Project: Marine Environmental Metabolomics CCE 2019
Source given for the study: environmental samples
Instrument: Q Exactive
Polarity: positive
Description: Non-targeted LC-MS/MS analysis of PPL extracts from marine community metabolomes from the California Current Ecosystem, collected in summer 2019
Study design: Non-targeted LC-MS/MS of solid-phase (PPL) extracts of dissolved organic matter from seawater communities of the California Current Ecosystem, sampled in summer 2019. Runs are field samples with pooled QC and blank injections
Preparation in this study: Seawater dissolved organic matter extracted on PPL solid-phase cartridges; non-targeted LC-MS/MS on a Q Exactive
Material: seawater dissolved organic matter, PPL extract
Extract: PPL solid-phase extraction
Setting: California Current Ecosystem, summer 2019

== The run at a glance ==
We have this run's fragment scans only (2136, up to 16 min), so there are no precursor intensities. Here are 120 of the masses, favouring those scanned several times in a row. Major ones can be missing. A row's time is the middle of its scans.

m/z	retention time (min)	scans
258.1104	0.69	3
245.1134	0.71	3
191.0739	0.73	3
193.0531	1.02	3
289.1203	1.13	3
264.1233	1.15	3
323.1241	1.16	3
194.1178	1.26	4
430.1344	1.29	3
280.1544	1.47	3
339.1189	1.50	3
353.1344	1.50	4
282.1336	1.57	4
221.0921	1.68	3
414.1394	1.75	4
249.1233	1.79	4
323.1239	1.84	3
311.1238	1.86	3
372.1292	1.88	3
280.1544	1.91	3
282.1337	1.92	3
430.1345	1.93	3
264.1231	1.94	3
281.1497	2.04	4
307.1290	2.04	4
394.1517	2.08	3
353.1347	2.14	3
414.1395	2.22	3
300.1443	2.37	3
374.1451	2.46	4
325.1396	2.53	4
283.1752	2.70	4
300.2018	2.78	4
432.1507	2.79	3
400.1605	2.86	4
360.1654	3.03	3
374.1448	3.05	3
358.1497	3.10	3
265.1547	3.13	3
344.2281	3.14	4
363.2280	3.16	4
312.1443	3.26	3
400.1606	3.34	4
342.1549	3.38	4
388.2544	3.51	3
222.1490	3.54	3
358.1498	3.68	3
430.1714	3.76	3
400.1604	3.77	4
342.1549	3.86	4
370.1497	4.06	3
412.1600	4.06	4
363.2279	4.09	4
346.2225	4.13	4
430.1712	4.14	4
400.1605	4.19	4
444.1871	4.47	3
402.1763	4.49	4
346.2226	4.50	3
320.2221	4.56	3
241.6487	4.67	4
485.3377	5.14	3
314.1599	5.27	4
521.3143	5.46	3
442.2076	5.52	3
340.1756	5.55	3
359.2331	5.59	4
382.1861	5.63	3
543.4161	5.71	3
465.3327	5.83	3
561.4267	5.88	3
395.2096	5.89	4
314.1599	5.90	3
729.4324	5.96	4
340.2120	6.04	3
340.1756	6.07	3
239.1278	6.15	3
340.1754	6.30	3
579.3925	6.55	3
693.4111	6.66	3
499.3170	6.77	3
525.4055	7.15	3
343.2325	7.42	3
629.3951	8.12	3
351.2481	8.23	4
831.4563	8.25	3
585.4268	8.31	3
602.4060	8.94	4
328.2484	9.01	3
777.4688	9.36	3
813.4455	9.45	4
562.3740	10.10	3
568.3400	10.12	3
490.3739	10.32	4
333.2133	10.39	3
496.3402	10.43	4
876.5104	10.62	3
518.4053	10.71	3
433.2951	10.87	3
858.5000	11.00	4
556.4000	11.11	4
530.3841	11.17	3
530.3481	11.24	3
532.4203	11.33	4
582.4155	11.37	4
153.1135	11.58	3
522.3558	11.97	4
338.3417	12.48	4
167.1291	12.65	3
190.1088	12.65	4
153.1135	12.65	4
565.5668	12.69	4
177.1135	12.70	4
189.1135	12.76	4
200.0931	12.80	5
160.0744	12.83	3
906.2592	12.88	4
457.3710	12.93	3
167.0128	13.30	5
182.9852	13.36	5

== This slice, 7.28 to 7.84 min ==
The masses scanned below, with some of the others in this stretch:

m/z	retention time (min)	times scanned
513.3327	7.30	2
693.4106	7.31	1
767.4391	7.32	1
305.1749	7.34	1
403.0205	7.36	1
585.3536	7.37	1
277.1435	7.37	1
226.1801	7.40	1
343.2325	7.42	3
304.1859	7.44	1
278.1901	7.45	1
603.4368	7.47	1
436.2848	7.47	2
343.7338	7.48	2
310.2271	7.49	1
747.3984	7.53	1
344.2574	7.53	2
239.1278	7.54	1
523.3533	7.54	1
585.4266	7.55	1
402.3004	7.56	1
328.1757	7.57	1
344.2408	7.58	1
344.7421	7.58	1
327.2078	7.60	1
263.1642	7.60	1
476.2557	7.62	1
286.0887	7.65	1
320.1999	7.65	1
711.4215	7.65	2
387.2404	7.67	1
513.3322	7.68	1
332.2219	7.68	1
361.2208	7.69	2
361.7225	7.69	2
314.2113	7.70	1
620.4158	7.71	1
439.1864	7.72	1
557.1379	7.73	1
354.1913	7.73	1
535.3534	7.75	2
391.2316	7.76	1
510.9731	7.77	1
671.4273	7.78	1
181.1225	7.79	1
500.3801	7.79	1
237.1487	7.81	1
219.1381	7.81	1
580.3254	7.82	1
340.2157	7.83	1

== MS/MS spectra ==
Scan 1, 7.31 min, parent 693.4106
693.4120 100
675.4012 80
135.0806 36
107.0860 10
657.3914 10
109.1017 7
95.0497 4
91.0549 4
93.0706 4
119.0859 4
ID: Mass differences fit H2O to 675.4012, 2 H2O to 657.3914. Formula candidates: C40H57N2O8+ 0.70; C32H61N4O10S+ 0.28. If right, neutral C40H56N2O8, [M+H]+. If C40H57N2O8+: assigned ions: 675.4012 C40H55N2O7+, 657.3914 C40H53N2O6+, 135.0806 C9H11O+, 119.0859 C9H11+, 109.1017 C8H13+, 107.0860 C8H11+, 95.0497 C6H7O+, 93.0706 C7H9+, 91.0549 C7H7+.

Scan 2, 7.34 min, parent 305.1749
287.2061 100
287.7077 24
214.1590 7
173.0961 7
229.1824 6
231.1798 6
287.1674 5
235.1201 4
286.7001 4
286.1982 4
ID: Tentative composition C18H25O4+. Some main peaks are unassigned, so the spectrum may be mixed.

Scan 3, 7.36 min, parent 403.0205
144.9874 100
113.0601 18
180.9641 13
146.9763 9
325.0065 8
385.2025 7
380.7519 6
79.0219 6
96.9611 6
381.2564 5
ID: Tentative composition C18H17ClNaO3S2+. Estimated probability 0.60.
Peak assignments: 79.0219: C2H7OS+ | 113.0601: C6H9O2+ | 144.9874: C6H6ClS+ | 325.0065: C16H11ClNaO2S+ (loss of C2H6OS)

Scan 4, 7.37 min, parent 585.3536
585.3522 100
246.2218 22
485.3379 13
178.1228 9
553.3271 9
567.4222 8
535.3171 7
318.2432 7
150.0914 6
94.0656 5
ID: Ion formula C33H49N2O7+; adduct and structure open. Estimated probability 0.91.
Peak assignments: 94.0656: C6H8N+ | 150.0914: C9H12NO+ | 178.1228: C11H16NO+ | 246.2218: C17H28N+ | 318.2432: C20H32NO2+ | 485.3379: C29H45N2O4+ | 535.3171: C32H43N2O5+ | 585.3522: C33H49N2O7+ precursor

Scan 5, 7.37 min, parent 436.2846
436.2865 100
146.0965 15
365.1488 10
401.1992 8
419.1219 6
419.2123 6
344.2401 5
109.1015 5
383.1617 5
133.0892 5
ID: Tentative composition C28H38NO3+. Another ion of the same compound would help confirm this. Estimated probability 0.72.
Peak assignments: 109.1015: C8H13+ | 146.0965: C10H12N+ | 436.2865: C28H38NO3+ precursor

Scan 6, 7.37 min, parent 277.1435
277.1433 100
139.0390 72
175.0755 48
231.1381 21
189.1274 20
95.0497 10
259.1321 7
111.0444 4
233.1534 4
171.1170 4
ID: Ion formula C16H21O4+; adduct and structure open. Estimated probability 1.00.
Peak assignments: 95.0497: C6H7O+ | 111.0444: C6H7O2+ | 139.0390: C7H7O3+ | 171.1170: C13H15+ | 175.0755: C11H11O2+ | 189.1274: C13H17O+ (loss of C3H4O3) | 231.1381: C15H19O2+ (loss of CH2O2) | 277.1433: C16H21O4+ precursor

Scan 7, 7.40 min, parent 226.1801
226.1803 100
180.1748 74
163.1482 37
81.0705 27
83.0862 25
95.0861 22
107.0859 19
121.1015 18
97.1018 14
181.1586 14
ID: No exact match. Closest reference: Brassylic acid, O=C(O)CCCCCCCCCCCC(=O)O ([M+H-H2O]+ 227.1642), shifted by -0.9840 (+HN -O). Ion formula C13H24NO2+. Most simply O replaced by NH (such as acid to amide), position undetermined. The scaffold is a hypothesis.
Peak assignments: 81.0705: C6H9+ | 83.0862: C6H11+ | 95.0861: C7H11+ | 97.1018: C7H13+ | 107.0859: C8H11+ | 121.1015: C9H13+ | 163.1482: C12H19+ (loss of CH5NO2) | 180.1748: C12H22N+ (loss of CH2O2) | 181.1586: C12H21O+ (loss of CH3NO) | 226.1803: C13H24NO2+ precursor

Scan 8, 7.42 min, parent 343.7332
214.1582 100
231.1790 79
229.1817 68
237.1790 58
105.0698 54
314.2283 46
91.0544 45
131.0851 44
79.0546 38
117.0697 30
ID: Low-mass fragments fit 105.0698 C8H9+, 91.0544 C7H7+, 79.0546 C6H7+. Often a marker: 91.0544 (benzyl or tropylium); isomers are possible.

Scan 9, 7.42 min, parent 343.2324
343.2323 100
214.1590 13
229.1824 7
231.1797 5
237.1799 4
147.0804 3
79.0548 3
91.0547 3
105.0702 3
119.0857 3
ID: Low-mass fragments fit 119.0857 C9H11+, 105.0702 C8H9+, 91.0547 C7H7+, 79.0548 C6H7+. Often a marker: 91.0547 (benzyl or tropylium); isomers are possible.

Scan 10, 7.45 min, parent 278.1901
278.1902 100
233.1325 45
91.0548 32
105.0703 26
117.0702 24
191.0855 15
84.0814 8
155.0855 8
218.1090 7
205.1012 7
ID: Ion formula C20H24N+; adduct and structure open. Estimated probability 1.00.
Peak assignments: 84.0814: C5H10N+ | 91.0548: C7H7+ | 105.0703: C8H9+ | 117.0702: C9H9+ | 155.0855: C12H11+ | 191.0855: C15H11+ (loss of C5H13N) | 205.1012: C16H13+ (loss of C4H11N) | 218.1090: C17H14+• | 233.1325: C18H17+ (loss of C2H7N) | 278.1902: C20H24N+ precursor

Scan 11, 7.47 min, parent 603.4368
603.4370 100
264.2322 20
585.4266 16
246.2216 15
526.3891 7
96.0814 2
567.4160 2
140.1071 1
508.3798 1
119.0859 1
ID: Ion formula C35H59N2O6+; adduct and structure open. Estimated probability 0.98.
Peak assignments: 96.0814: C6H10N+ | 140.1071: C8H14NO+ | 246.2216: C17H28N+ | 264.2322: C17H30NO+ | 508.3798: C33H50NO3+ | 567.4160: C35H55N2O4+ (loss of 2 H2O) | 585.4266: C35H57N2O5+ (loss of H2O) | 603.4370: C35H59N2O6+ precursor

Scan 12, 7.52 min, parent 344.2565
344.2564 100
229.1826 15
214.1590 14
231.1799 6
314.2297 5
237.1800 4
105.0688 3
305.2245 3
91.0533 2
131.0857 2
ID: Low-mass fragments fit 131.0857 C10H11+.

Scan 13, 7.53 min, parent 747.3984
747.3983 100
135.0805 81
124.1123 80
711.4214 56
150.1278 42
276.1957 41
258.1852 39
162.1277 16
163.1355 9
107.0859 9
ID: Low-mass fragments fit 150.1278 C10H16N+, 135.0805 C9H11O+, 124.1123 C8H14N+, 107.0859 C8H11+.

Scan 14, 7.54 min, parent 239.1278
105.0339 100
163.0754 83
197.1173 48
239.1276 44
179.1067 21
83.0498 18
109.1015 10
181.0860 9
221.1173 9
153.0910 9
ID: C13H19O4+; most likely C13H18O4 as [M+H]+. No structure assigned. Estimated probability 0.96.
Peak assignments: 83.0498: C5H7O+ | 105.0339: C7H5O+ | 109.1015: C8H13+ | 153.0910: C9H13O2+ (loss of C4H6O2) | 163.0754: C10H11O2+ (loss of C3H8O2) | 179.1067: C11H15O2+ (loss of C2H4O2) | 181.0860: C10H13O3+ (loss of C3H6O) | 197.1173: C11H17O3+ (loss of C2H2O) | 221.1173: C13H17O3+ (loss of H2O) | 239.1276: C13H19O4+ precursor

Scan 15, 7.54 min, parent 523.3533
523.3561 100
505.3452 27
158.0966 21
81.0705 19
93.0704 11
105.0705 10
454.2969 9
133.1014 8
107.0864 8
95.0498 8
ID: Ion formula C32H47N2O4+; adduct and structure open. Estimated probability 0.93.
Peak assignments: 81.0705: C6H9+ | 93.0704: C7H9+ | 95.0498: C6H7O+ | 105.0705: C8H9+ | 107.0864: C8H11+ | 158.0966: C11H12N+ | 454.2969: C28H40NO4+ (loss of C4H7N) | 505.3452: C32H45N2O3+ (loss of H2O) | 523.3561: C32H47N2O4+ precursor

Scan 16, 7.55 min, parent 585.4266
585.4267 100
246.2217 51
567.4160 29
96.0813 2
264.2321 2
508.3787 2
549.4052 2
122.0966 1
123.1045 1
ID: Ion formula C35H57N2O5+; adduct and structure open. Estimated probability 0.99.
Peak assignments: 96.0813: C6H10N+ | 246.2217: C17H28N+ | 567.4160: C35H55N2O4+ (loss of H2O) | 585.4267: C35H57N2O5+ precursor

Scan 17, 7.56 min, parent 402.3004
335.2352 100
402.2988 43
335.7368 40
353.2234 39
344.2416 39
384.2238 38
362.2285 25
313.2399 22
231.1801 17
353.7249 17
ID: Not annotated.

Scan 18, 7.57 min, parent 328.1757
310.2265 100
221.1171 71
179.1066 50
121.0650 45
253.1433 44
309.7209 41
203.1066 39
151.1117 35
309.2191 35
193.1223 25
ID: Tentative composition C16H26NO6+. Estimated probability 0.65.
Peak assignments: 121.0650: C8H9O+ | 151.1117: C10H15O+ | 179.1066: C11H15O2+ | 193.1223: C12H17O2+ | 203.1066: C13H15O2+ | 221.1171: C13H17O3+

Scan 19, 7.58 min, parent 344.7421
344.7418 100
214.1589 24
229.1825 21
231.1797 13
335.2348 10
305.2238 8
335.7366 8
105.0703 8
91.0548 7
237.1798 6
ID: Low-mass fragments fit 105.0703 C8H9+, 91.0548 C7H7+. Often a marker: 91.0548 (benzyl or tropylium); isomers are possible.

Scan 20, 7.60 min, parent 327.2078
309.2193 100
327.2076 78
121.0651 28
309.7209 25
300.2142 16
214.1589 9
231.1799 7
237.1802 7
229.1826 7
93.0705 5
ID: Low-mass fragments fit 121.0651 C8H9O+, 93.0705 C7H9+.

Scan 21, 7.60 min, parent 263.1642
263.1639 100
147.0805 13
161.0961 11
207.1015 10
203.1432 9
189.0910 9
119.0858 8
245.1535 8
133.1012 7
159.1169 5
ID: Ion formula C16H23O3+; adduct and structure open. Estimated probability 1.00.
Peak assignments: 119.0858: C9H11+ | 147.0805: C10H11O+ | 159.1169: C12H15+ | 161.0961: C11H13O+ | 189.0910: C12H13O2+ (loss of C4H10O) | 203.1432: C14H19O+ (loss of C2H4O2) | 207.1015: C12H15O3+ (loss of C4H8) | 245.1535: C16H21O2+ (loss of H2O) | 263.1639: C16H23O3+ precursor

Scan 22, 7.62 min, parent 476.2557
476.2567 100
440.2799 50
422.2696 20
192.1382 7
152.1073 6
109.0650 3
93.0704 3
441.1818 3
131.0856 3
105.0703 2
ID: Mass differences fit HCl to 440.2799. Low-mass fragments fit 152.1073 C9H14NO+, 131.0856 C10H11+, 109.0650 C7H9O+, 93.0704 C7H9+.

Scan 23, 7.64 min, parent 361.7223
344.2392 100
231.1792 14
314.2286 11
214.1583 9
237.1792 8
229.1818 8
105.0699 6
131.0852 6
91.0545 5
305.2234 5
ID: Low-mass fragments fit 105.0699 C8H9+, 91.0545 C7H7+.

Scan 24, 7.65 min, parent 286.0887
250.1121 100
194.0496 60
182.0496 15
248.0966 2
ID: C11H17ClN5S+; most likely C11H16ClN5S as [M+H]+. No structure assigned. Estimated probability 0.74.
Peak assignments: 250.1121: C11H16N5S+ (loss of HCl)

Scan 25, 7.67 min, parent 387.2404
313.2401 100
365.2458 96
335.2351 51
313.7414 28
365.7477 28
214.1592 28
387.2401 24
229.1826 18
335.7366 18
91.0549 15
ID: Mass differences fit C2H2O3 to 313.2401. Low-mass fragments fit 91.0549 C7H7+.

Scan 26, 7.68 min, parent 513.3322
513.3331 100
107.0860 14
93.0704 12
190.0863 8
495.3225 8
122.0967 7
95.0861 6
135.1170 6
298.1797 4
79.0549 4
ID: Ion formula C30H45N2O5+; adduct and structure open. Estimated probability 1.00.
Peak assignments: 79.0549: C6H7+ | 93.0704: C7H9+ | 95.0861: C7H11+ | 107.0860: C8H11+ | 122.0967: C8H12N+ | 135.1170: C10H15+ | 190.0863: C11H12NO2+ | 495.3225: C30H43N2O4+ (loss of H2O) | 513.3331: C30H45N2O5+ precursor

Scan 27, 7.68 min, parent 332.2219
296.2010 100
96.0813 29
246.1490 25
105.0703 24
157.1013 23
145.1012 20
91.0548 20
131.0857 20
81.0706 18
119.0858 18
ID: Ion formula C20H30NO3+; adduct and structure open. Estimated probability 1.00.
Peak assignments: 81.0706: C6H9+ | 91.0548: C7H7+ | 96.0813: C6H10N+ | 105.0703: C8H9+ | 119.0858: C9H11+ | 131.0857: C10H11+ | 157.1013: C12H13+ | 246.1490: C15H20NO2+ (loss of C5H10O) | 296.2010: C20H26NO+ (loss of 2 H2O)

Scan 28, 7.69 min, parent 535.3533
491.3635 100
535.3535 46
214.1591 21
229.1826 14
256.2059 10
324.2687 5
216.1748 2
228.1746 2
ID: Tentative composition C33H47N2O4+. Estimated probability 0.85.
Peak assignments: 214.1591: C15H20N+ | 229.1826: C16H23N+• | 256.2059: C18H26N+ | 324.2687: C23H34N+ | 491.3635: C32H47N2O2+ (loss of CO2) | 535.3535: C33H47N2O4+ precursor

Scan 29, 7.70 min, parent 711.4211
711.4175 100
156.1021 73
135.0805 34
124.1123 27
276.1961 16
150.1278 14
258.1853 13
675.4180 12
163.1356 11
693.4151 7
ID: Low-mass fragments fit 156.1021 C8H14NO2+, 150.1278 C10H16N+, 135.0805 C9H11O+, 124.1123 C8H14N+. Formula candidates: C40H59N2O9+ 0.13.

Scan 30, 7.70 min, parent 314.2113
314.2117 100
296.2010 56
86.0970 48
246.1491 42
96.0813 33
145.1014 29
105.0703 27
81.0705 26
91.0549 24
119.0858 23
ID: Ion formula C20H28NO2+; adduct and structure open. Estimated probability 1.00.
Peak assignments: 81.0705: C6H9+ | 86.0970: C5H12N+ | 91.0549: C7H7+ | 96.0813: C6H10N+ | 105.0703: C8H9+ | 119.0858: C9H11+ | 246.1491: C15H20NO2+ (loss of C5H8) | 296.2010: C20H26NO+ (loss of H2O) | 314.2117: C20H28NO2+ precursor

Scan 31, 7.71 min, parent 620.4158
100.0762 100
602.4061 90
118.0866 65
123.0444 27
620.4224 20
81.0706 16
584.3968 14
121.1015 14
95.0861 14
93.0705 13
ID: Ion formula C35H58NO8+; adduct and structure open. Estimated probability 0.94.
Peak assignments: 81.0706: C6H9+ | 93.0705: C7H9+ | 95.0861: C7H11+ | 100.0762: C5H10NO+ | 118.0866: C5H12NO2+ | 121.1015: C9H13+ | 123.0444: C7H7O2+ | 584.3968: C35H54NO6+ (loss of 2 H2O) | 602.4061: C35H56NO7+ (loss of H2O) | 620.4224: C35H58NO8+ precursor

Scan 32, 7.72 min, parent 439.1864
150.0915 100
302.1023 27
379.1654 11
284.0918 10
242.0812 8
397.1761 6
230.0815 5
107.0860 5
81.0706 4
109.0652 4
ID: Tentative composition C24H27N2O6+. Estimated probability 0.75.
Peak assignments: 81.0706: C6H9+ | 107.0860: C8H11+ | 109.0652: C7H9O+ | 150.0915: C9H12NO+ | 230.0815: C13H12NO3+ | 242.0812: C14H12NO3+ | 284.0918: C16H14NO4+ | 379.1654: C22H23N2O4+ (loss of C2H4O2) | 397.1761: C22H25N2O5+ (loss of C2H2O)

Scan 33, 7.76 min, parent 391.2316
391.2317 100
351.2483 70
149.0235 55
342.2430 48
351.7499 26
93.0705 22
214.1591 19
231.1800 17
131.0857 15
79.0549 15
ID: Low-mass fragments fit 149.0235 C8H5O3+, 131.0857 C10H11+, 93.0705 C7H9+, 79.0549 C6H7+. Often a marker: 149.0235 (phthalate); isomers are possible.

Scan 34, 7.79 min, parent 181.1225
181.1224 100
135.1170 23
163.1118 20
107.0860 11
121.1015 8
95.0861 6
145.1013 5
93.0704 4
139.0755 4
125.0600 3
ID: Putatively Dihydroactinidiolide (C11H16O2, [M+H]+): C1CCC(C)(C)C2=CC(=O)OC12C.
Peak assignments: 93.0704: C7H9+ (loss of C4H8O2) | 95.0861: C7H11+ (loss of C4H6O2) | 107.0860: C8H11+ (loss of C3H6O2) | 121.1015: C9H13+ (loss of C2H4O2) | 125.0600: C7H9O2+ (loss of C4H8) | 135.1170: C10H15+ (loss of CH2O2) | 139.0755: C8H11O2+ (loss of C3H6) | 163.1118: C11H15O+ (loss of H2O) | 181.1224: C11H17O2+ precursor

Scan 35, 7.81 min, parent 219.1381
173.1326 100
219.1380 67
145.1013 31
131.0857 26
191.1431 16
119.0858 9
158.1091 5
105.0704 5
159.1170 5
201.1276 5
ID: Ion formula C14H19O2+; adduct and structure open. Estimated probability 1.00.
Peak assignments: 105.0704: C8H9+ | 119.0858: C9H11+ | 131.0857: C10H11+ (loss of C4H8O2) | 159.1170: C12H15+ (loss of C2H4O2) | 173.1326: C13H17+ (loss of CH2O2) | 191.1431: C13H19O+ (loss of CO) | 201.1276: C14H17O+ (loss of H2O) | 219.1380: C14H19O2+ precursor

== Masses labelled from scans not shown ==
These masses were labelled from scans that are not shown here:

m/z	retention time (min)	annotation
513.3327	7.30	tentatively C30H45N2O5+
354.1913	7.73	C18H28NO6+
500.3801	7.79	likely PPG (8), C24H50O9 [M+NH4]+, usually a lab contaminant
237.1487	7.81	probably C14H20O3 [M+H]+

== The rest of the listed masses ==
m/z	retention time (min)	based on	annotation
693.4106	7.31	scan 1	unknown
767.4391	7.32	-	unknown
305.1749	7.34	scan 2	tentatively C18H25O4+ (the spectrum may be mixed)
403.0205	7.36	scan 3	tentatively C18H17ClNaO3S2+
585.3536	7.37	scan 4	C33H49N2O7+
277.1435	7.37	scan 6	C16H21O4+
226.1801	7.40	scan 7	C13H24NO2+
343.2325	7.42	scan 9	unknown
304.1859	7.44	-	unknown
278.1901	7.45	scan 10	C20H24N+
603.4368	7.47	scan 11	C35H59N2O6+
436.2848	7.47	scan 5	tentatively C28H38NO3+
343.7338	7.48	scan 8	unknown
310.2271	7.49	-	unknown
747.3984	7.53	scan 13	unknown
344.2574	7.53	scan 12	unknown
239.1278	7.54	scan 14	probably C13H18O4 [M+H]+
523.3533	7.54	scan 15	C32H47N2O4+
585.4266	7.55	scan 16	C35H57N2O5+
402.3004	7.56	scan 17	unknown
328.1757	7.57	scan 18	tentatively C16H26NO6+
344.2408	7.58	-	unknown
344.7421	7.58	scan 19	unknown
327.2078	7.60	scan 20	unknown
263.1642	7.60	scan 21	C16H23O3+
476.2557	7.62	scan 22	unknown
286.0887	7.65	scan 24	probably C11H16ClN5S [M+H]+
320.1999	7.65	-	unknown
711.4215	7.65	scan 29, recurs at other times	unknown (perhaps background, or a peak's tail)
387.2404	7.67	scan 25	unknown
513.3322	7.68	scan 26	C30H45N2O5+
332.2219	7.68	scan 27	C20H30NO3+
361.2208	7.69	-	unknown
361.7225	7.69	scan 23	unknown
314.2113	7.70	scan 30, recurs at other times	C20H28NO2+ (perhaps background, or a peak's tail)
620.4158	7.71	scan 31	C35H58NO8+
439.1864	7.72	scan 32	tentatively C24H27N2O6+
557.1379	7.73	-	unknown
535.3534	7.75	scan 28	tentatively C33H47N2O4+
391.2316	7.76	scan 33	unknown
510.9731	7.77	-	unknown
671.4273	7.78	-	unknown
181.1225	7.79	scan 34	putatively Dihydroactinidiolide, C11H16O2 [M+H]+
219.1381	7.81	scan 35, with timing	probably [M+H-H2O]+ of the molecule that gives 237.1487 (C14H20O3)
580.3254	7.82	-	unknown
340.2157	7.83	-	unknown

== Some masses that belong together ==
- At 7.81 min, 2 masses probably come from one molecule, C14H20O3: 237.1487 [M+H]+ and 219.1381 [M+H-H2O]+.